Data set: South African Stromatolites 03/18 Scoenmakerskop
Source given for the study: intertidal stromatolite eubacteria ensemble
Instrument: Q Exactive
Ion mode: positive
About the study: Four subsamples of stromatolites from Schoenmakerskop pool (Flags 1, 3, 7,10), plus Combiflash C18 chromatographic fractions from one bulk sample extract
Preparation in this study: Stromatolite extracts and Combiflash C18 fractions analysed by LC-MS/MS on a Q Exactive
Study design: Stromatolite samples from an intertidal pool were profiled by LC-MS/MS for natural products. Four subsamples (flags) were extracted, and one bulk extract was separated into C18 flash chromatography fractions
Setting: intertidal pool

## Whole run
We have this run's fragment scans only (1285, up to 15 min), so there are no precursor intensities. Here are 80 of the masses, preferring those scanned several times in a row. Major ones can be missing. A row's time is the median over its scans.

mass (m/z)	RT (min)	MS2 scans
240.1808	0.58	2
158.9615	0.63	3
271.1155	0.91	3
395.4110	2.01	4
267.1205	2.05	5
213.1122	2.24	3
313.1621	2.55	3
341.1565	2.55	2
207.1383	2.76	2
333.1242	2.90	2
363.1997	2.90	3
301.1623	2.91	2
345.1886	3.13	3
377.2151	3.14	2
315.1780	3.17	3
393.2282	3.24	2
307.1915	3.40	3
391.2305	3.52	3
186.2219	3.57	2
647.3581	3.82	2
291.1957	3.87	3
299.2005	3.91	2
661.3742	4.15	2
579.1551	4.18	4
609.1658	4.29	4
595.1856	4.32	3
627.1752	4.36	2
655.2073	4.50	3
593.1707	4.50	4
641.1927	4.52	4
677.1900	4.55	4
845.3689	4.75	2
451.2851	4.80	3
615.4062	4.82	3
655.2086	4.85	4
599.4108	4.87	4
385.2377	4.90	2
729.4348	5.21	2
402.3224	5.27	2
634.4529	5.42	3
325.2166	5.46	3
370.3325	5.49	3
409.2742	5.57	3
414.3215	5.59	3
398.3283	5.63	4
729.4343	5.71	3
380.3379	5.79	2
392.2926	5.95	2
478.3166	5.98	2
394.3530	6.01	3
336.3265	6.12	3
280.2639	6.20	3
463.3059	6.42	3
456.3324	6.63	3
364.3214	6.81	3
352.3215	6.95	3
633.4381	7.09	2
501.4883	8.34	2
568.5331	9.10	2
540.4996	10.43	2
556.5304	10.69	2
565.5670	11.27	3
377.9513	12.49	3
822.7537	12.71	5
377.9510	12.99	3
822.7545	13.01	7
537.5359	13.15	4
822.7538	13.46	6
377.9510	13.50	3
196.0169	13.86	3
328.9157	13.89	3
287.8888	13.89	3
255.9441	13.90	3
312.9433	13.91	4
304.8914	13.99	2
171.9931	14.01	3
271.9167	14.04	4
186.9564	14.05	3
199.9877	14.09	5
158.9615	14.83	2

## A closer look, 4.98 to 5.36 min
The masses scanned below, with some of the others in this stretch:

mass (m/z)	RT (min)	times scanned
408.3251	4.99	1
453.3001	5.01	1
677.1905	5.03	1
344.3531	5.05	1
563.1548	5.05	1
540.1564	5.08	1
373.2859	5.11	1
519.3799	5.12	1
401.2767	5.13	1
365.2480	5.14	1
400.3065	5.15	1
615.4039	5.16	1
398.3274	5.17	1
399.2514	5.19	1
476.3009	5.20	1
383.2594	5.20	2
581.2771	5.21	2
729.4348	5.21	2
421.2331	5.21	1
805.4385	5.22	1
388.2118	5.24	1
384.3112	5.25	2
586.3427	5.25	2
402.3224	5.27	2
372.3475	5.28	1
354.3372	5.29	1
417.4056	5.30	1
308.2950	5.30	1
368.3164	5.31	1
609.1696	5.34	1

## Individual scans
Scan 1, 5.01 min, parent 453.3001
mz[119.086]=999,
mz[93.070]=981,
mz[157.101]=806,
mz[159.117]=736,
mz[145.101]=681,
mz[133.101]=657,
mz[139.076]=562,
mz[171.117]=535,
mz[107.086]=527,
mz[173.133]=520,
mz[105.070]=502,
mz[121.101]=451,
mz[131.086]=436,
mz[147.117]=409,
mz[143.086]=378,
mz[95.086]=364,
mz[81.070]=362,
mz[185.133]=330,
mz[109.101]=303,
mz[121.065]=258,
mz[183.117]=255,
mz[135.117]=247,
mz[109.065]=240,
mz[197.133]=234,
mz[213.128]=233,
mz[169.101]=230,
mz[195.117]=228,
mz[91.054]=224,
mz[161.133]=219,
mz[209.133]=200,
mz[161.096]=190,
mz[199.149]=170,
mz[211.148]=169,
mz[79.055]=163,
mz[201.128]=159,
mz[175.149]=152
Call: Ion formula C29H41O4+; adduct and structure open. (p = 0.98).
Peaks: 213.128 C15H17O+; 211.148 C16H19+; 209.133 C16H17+; 201.128 C14H17O+; 199.149 C15H19+; 197.133 C15H17+; 195.117 C15H15+; 185.133 C14H17+; 183.117 C14H15+; 175.149 C13H19+; 173.133 C13H17+; 171.117 C13H15+; 169.101 C13H13+; 161.133 C12H17+; 161.096 C11H13O+; 159.117 C12H15+; 157.101 C12H13+; 147.117 C11H15+; 145.101 C11H13+; 143.086 C11H11+; 139.076 C8H11O2+; 135.117 C10H15+; 133.101 C10H13+; 131.086 C10H11+; 121.101 C9H13+; 121.065 C8H9O+; 119.086 C9H11+; 109.101 C8H13+; 109.065 C7H9O+; 107.086 C8H11+; 105.070 C8H9+; 95.086 C7H11+; 93.070 C7H9+; 91.054 C7H7+; 81.070 C6H9+; 79.055 C6H7+

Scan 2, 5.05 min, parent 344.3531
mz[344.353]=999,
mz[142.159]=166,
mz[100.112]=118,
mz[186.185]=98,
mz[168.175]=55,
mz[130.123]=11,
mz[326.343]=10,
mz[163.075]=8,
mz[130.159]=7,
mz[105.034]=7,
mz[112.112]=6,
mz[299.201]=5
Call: C21H46NO2+; most likely C21H45NO2 as [M+H]+. No structure assigned. (p = 0.88).
Peaks: 344.353 precursor; 326.343 C21H44NO+ loss of H2O; 186.185 C11H24NO+ loss of C10H22O; 168.175 C11H22N+; 142.159 C9H20N+; 130.159 C8H20N+; 130.123 C7H16NO+; 100.112 C6H14N+
Ranked candidates for C21H45NO2 [M+H]+: CCCCCCCCCCOCC(O)CN(CCCC)CCCC (in silico), p=11%; other, p=89%

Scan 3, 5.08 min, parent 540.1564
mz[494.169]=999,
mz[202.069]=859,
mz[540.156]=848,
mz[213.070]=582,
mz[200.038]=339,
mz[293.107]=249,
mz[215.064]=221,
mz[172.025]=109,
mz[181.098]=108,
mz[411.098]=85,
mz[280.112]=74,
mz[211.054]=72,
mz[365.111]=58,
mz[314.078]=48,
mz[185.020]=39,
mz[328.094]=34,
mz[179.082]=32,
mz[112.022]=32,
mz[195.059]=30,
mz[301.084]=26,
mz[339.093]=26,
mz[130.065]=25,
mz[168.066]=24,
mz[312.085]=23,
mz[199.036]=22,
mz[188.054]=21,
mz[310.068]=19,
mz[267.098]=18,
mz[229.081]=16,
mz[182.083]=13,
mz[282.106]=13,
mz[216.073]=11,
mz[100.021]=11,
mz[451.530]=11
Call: Likely Thiangazole, CNC(=O)c1nc(C2(C)CSC(C3(C)CSC(C4(C)CSC(C=Cc5ccccc5)=N4)=N3)=N2)oc1C (C26H29N5O2S3, [M+H]+). (p = 0.71). Likely class: Azoles.
Peaks: 540.156 precursor; 494.169 C25H28N5O2S2+ loss of CH2S; 202.069 C12H12NS+ (piece *C1(C)CSC(C=Cc2ccccc2)=N1); 181.098 C9H13N2O2+
Ranked candidates for C26H29N5O2S3 [M+H]+: Thiangazole, CNC(=O)c1nc(C2(C)CSC(C3(C)CSC(C4(C)CSC(C=Cc5ccccc5)=N4)=N3)=N2)oc1C, p=71%; other, p=29%

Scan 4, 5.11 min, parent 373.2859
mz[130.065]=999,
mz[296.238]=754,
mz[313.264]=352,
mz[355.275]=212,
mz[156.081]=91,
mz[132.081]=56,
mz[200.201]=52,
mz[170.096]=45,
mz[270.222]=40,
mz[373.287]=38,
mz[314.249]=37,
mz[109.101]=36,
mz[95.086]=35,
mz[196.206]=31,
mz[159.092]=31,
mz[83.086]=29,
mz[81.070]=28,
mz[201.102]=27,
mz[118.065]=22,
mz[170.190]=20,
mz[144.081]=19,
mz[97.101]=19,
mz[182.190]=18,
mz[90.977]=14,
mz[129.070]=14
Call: C23H37N2O2+; most likely C23H36N2O2 as [M+H]+. No structure assigned. (p = 0.97). Likely class: Indoles and derivatives.
Peaks: 373.287 precursor; 355.275 C23H35N2O+ loss of H2O; 313.264 C21H33N2+ loss of C2H4O2; 296.238 C21H30N+ loss of C2H7NO2; 200.201 C12H26NO+ loss of C11H11NO; 170.096 C12H12N+; 156.081 C11H10N+; 132.081 C9H10N+; 130.065 C9H8N+
Ranked candidates for C23H36N2O2 [M+H]+: CCCCCCCCCCC(O)C(Cc1c[nH]c2ccccc12)NC(C)=O (in silico), p=20%; other, p=80%

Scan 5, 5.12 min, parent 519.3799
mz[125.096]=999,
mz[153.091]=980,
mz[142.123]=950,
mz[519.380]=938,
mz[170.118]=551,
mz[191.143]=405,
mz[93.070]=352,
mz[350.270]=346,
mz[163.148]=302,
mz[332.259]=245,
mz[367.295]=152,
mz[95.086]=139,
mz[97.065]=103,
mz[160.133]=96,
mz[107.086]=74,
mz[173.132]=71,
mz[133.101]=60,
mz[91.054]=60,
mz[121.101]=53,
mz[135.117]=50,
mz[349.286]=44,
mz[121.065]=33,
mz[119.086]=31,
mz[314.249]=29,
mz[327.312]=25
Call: Ion formula C30H51N2O5+; adduct and structure open. (p = 0.99).
Peaks: 519.380 precursor; 367.295 C21H39N2O3+ loss of C9H12O2; 350.270 C21H36NO3+ loss of C9H15NO2; 349.286 C21H37N2O2+ loss of C9H14O3; 332.259 C21H34NO2+ loss of C9H17NO3; 191.143 C13H19O+; 173.132 C13H17+; 170.118 C9H16NO2+; 163.148 C12H19+; 160.133 C8H18NO2+; 153.091 C9H13O2+; 142.123 C8H16NO+; 135.117 C10H15+; 133.101 C10H13+; 125.096 C8H13O+; 121.101 C9H13+; 107.086 C8H11+; 97.065 C6H9O+; 95.086 C7H11+; 93.070 C7H9+; 91.054 C7H7+

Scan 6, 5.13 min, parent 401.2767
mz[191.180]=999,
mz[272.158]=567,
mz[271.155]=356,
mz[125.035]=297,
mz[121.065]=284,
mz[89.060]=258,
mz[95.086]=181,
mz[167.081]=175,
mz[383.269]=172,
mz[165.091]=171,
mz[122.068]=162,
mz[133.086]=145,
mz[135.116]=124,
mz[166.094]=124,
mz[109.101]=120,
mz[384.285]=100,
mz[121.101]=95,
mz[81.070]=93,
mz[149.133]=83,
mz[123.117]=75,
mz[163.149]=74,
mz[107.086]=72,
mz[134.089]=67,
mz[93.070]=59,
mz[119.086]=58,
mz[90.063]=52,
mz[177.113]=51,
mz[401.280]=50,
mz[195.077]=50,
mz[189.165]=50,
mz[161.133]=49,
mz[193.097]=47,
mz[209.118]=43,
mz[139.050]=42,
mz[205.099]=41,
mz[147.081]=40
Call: By mass alone: 163.149 C12H19+, 149.133 C11H17+, 135.116 C10H15+, 133.086 C6H13O3+, 125.035 C5H5N2O2+, 123.117 C9H15+, 121.101 C9H13+, 121.065 C8H9O+, 119.086 C9H11+, 109.101 C8H13+, 107.086 C8H11+, 95.086 C7H11+, 93.070 C7H9+, 89.060 C4H9O2+, 81.070 C6H9+. No formula scored well. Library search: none.

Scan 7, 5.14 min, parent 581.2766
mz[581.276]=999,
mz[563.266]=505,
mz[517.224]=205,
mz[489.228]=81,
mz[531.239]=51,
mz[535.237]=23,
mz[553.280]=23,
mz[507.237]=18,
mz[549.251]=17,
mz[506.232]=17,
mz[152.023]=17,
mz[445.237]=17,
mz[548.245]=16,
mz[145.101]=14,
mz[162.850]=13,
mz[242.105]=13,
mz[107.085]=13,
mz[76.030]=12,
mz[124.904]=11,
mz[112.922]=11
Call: Ion formula probably C34H37N4O5+. (p = 0.61). Likely class: Tetrapyrroles and derivatives.
Peaks: 581.276 precursor; 563.266 C34H35N4O4+ loss of H2O; 553.280 C33H37N4O4+ loss of CO; 531.239 C33H31N4O3+; 517.224 C32H29N4O3+; 489.228 C31H29N4O2+ loss of C3H8O3
Ranked candidates for C34H36N4O5 [M+H]+: C=Cc1c(C)c2cc3nc(cc4nc(cc5[nH]c(cc1[nH]2)c(C)c5C(C)O)C(C)=C4CCC(=O)O)C(CCC(=O)O)=C3C, p=7%; C=Cc1c(C)c2cc3nc(cc4nc(cc5[nH]c(cc1[nH]2)c(C)c5CC)C(CO)=C4CCC(=O)O)C(CCC(=O)O)=C3C, p=3%; other, p=90%

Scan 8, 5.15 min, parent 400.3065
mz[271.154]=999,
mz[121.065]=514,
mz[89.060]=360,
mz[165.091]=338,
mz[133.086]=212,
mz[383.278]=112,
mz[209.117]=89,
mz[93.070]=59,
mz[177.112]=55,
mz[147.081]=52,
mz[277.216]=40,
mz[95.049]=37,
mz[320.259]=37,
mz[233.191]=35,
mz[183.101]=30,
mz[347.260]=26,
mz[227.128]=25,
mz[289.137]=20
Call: Likely Triton X-45(n=4), CC(C)(C)CC(C)(C)c1ccc(OCCOCCOCCOCCO)cc1 (C22H38O5, [M+NH4]+). (p = 0.79).
Peaks: 383.278 C22H39O5+ loss of NH3; 271.154 C14H23O5+ (piece *c1ccc(OCCOCCOCCOCCO)cc1); 209.117 C12H17O3+; 165.091 C10H13O2+; 147.081 C10H11O+; 121.065 C8H9O+; 93.070 C7H9+
Ranked candidates for C22H38O5 [M+NH4]+: Triton X-45(n=4), CC(C)(C)CC(C)(C)c1ccc(OCCOCCOCCOCCO)cc1, p=79%; other, p=21%

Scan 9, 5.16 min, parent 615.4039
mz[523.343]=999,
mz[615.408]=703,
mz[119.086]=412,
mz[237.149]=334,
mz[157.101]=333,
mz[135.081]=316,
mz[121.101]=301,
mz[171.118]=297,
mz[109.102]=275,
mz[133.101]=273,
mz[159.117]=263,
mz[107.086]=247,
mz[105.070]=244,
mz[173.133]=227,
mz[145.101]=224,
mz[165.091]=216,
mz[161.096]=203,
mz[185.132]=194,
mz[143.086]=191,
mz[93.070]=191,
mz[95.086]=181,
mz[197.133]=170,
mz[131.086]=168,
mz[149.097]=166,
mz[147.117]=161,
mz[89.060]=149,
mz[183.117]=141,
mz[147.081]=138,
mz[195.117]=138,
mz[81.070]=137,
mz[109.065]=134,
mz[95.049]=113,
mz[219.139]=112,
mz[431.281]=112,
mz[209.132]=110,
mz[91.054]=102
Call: Ion formula C40H55O5+; adduct and structure open. (p = 0.98).
Peaks: 615.408 precursor; 523.343 C33H47O5+ loss of C7H8; 431.281 C26H39O5+ loss of C14H16; 237.149 C14H21O3+; 219.139 C14H19O2+; 209.132 C16H17+; 197.133 C15H17+; 195.117 C15H15+; 185.132 C14H17+; 183.117 C14H15+; 173.133 C13H17+; 171.118 C13H15+; 165.091 C10H13O2+; 161.096 C11H13O+; 159.117 C12H15+; 157.101 C12H13+; 149.097 C10H13O+; 147.117 C11H15+; 147.081 C10H11O+; 145.101 C11H13+; 143.086 C11H11+; 135.081 C9H11O+; 133.101 C10H13+; 131.086 C10H11+; 121.101 C9H13+; 119.086 C9H11+; 109.102 C8H13+; 109.065 C7H9O+; 107.086 C8H11+; 105.070 C8H9+; 95.086 C7H11+; 95.049 C6H7O+; 93.070 C7H9+; 91.054 C7H7+; 81.070 C6H9+

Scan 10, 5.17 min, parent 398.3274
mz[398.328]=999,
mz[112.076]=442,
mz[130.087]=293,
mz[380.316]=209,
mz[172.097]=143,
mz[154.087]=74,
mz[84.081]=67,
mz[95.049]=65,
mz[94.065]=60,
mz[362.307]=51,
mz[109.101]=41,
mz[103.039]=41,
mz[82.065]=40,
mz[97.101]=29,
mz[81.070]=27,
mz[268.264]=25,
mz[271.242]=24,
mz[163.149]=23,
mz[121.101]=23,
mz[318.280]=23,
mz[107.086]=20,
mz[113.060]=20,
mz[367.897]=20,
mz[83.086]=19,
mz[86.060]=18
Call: Ion formula probably C23H44NO4+. (p = 0.67).
Peaks: 398.328 precursor; 380.316 C23H42NO3+ loss of H2O; 362.307 C23H40NO2+ loss of 2 H2O; 318.280 C21H36NO+; 271.242 C20H31+; 268.264 C17H34NO+ loss of C6H10O3; 172.097 C8H14NO3+; 163.149 C12H19+; 154.087 C8H12NO2+; 130.087 C6H12NO2+; 121.101 C9H13+; 113.060 C6H9O2+; 112.076 C6H10NO+; 109.101 C8H13+; 107.086 C8H11+; 103.039 C4H7O3+; 97.101 C7H13+; 95.049 C6H7O+; 94.065 C6H8N+; 86.060 C4H8NO+; 84.081 C5H10N+; 83.086 C6H11+; 82.065 C5H8N+; 81.070 C6H9+

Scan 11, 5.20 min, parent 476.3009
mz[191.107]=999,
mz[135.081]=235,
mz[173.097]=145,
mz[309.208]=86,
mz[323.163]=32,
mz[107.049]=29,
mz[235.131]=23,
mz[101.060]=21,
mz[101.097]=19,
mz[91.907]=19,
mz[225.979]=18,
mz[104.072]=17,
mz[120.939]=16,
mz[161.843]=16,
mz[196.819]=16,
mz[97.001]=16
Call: Likely CCCCOCCOCC(O)COc1ccc(C(C)(C)c2ccc(OCC3CO3)cc2)cc1 (C27H38O6, [M+NH4]+). (p = 0.77).
Peaks: 309.208 C18H29O4+ (piece *C(C)(C)c1ccc(OCC(O)COCCOCCCC)cc1); 191.107 C12H15O2+ (piece *C(C)(C)c1ccc(OCC2CO2)cc1); 173.097 C12H13O+; 135.081 C9H11O+
Ranked candidates for C27H38O6 [M+NH4]+: CCCCOCCOCC(O)COc1ccc(C(C)(C)c2ccc(OCC3CO3)cc2)cc1, p=77%; other, p=23%

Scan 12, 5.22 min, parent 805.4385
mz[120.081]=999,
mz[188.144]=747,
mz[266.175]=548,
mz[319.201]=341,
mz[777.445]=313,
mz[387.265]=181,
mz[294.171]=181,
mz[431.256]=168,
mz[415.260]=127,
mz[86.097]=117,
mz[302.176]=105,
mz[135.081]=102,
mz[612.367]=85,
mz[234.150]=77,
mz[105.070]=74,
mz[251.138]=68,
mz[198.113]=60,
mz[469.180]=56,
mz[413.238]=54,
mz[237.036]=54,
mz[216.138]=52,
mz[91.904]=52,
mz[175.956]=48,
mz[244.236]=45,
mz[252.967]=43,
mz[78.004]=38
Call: Losses from the precursor: CO to 777.445. By mass alone: 135.081 C9H11O+, 120.081 C8H10N+, 105.070 C8H9+, 86.097 C5H12N+. No formula scored well. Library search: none.

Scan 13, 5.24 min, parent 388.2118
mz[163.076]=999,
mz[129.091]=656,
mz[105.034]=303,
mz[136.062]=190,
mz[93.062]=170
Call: Ion formula probably C22H30NO5+. (p = 0.84).
Peaks: 163.076 C10H11O2+; 129.091 C7H13O2+; 105.034 C7H5O+

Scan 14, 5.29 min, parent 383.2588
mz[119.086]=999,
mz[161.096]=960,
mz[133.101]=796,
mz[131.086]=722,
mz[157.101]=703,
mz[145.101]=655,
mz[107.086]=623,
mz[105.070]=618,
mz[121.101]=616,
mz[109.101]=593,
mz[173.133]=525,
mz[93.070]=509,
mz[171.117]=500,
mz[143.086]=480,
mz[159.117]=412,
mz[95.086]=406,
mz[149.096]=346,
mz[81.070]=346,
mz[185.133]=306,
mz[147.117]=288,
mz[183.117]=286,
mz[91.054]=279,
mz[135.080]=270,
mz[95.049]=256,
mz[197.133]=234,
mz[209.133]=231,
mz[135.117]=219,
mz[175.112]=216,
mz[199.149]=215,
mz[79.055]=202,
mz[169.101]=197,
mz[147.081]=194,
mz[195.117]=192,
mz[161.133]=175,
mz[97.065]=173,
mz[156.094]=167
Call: Ion formula C25H35O3+; adduct and structure open. This scan alone may not settle the call. (p = 0.97).
Peaks: 209.133 C16H17+ loss of C9H18O3; 199.149 C15H19+ loss of C10H16O3; 197.133 C15H17+ loss of C10H18O3; 195.117 C15H15+ loss of C10H20O3; 185.133 C14H17+ loss of C11H18O3; 183.117 C14H15+; 175.112 C12H15O+; 173.133 C13H17+; 171.117 C13H15+; 169.101 C13H13+; 161.133 C12H17+; 161.096 C11H13O+; 159.117 C12H15+; 157.101 C12H13+; 156.094 C12H12+•; 149.096 C10H13O+; 147.117 C11H15+; 147.081 C10H11O+; 145.101 C11H13+; 143.086 C11H11+; 135.117 C10H15+; 135.080 C9H11O+; 133.101 C10H13+; 131.086 C10H11+; 121.101 C9H13+; 119.086 C9H11+; 109.101 C8H13+; 107.086 C8H11+; 105.070 C8H9+; 97.065 C6H9O+; 95.086 C7H11+; 95.049 C6H7O+; 93.070 C7H9+; 91.054 C7H7+; 81.070 C6H9+; 79.055 C6H7+

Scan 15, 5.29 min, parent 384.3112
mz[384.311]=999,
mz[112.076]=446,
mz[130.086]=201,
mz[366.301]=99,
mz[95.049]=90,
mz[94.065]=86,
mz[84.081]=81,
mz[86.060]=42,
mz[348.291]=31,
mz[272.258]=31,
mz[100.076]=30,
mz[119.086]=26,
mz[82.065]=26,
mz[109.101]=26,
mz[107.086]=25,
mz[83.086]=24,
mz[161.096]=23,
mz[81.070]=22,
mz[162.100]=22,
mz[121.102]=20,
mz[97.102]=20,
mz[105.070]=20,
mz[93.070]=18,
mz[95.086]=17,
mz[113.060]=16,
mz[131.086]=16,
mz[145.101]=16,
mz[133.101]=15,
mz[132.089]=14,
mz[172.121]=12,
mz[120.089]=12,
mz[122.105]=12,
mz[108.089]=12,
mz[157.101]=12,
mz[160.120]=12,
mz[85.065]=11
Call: Ion formula C22H42NO4+; adduct and structure open. (p = 0.99).
Peaks: 384.311 precursor; 366.301 C22H40NO3+ loss of H2O; 348.291 C22H38NO2+ loss of 2 H2O; 272.258 C16H34NO2+ loss of C6H8O2; 161.096 C11H13O+; 130.086 C6H12NO2+; 121.102 C9H13+; 119.086 C9H11+; 112.076 C6H10NO+; 109.101 C8H13+; 107.086 C8H11+; 105.070 C8H9+; 100.076 C5H10NO+; 97.102 C7H13+; 95.049 C6H7O+; 94.065 C6H8N+; 93.070 C7H9+; 86.060 C4H8NO+; 84.081 C5H10N+; 83.086 C6H11+; 82.065 C5H8N+; 81.070 C6H9+

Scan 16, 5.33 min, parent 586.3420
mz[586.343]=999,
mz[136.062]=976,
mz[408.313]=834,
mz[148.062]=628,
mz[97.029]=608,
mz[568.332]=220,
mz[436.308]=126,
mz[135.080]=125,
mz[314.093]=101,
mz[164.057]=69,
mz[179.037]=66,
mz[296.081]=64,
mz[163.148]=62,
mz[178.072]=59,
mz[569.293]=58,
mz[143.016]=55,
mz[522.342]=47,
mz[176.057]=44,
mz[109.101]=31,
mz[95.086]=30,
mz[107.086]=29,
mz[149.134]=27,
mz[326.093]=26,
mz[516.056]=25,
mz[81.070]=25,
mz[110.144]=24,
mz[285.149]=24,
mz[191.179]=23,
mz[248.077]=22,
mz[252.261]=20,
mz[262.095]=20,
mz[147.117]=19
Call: Losses from the precursor: H2O to 568.332. By mass alone: 163.148 C12H19+, 148.062 C6H6N5+, 136.062 C5H6N5+, 97.029 C5H5O2+. No formula scored well. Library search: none.

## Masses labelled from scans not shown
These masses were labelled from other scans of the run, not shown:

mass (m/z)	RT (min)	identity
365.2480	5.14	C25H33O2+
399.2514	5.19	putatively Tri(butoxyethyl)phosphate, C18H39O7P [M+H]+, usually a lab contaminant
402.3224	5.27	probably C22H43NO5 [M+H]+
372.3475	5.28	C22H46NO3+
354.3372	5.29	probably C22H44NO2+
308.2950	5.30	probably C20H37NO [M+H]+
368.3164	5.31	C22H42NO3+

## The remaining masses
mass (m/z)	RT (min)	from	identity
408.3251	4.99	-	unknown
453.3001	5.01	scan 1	C29H41O4+
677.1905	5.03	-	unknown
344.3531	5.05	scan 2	probably C21H45NO2 [M+H]+
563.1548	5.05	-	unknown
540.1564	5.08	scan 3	likely Thiangazole, C26H29N5O2S3 [M+H]+
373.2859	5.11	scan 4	probably C23H36N2O2 [M+H]+
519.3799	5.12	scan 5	C30H51N2O5+
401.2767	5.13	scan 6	unknown
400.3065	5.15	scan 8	likely Triton X-45(n=4), C22H38O5 [M+NH4]+, usually a lab contaminant
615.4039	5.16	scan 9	C40H55O5+
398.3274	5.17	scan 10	tentatively C23H44NO4+
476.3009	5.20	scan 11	likely CCCCOCCOCC(O)COc1ccc(C(C)(C)c2ccc(OCC3CO3)cc2)cc1, C27H38O6 [M+NH4]+, usually a lab contaminant
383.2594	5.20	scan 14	probably C25H35O3+
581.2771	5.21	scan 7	tentatively C34H37N4O5+
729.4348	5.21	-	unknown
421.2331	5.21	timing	probably [M+Na]+ of the molecule that gives 399.2514 (putatively Tri(butoxyethyl)phosphate), usually a lab contaminant
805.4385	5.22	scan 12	unknown
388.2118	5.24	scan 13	tentatively C22H30NO5+
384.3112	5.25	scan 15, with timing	probably [M+H-H2O]+ of the molecule that gives 402.3224 (C22H43NO5)
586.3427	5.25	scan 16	unknown
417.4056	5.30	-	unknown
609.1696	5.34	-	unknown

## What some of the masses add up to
- At 5.19 min, 2 masses probably come from one molecule, putatively Tri(butoxyethyl)phosphate (C18H39O7P), usually a lab contaminant: 399.2514 [M+H]+ and 421.2331 [M+Na]+.
- At 5.27 min, 2 masses probably come from one molecule, C22H43NO5: 402.3224 [M+H]+ and 384.3112 [M+H-H2O]+.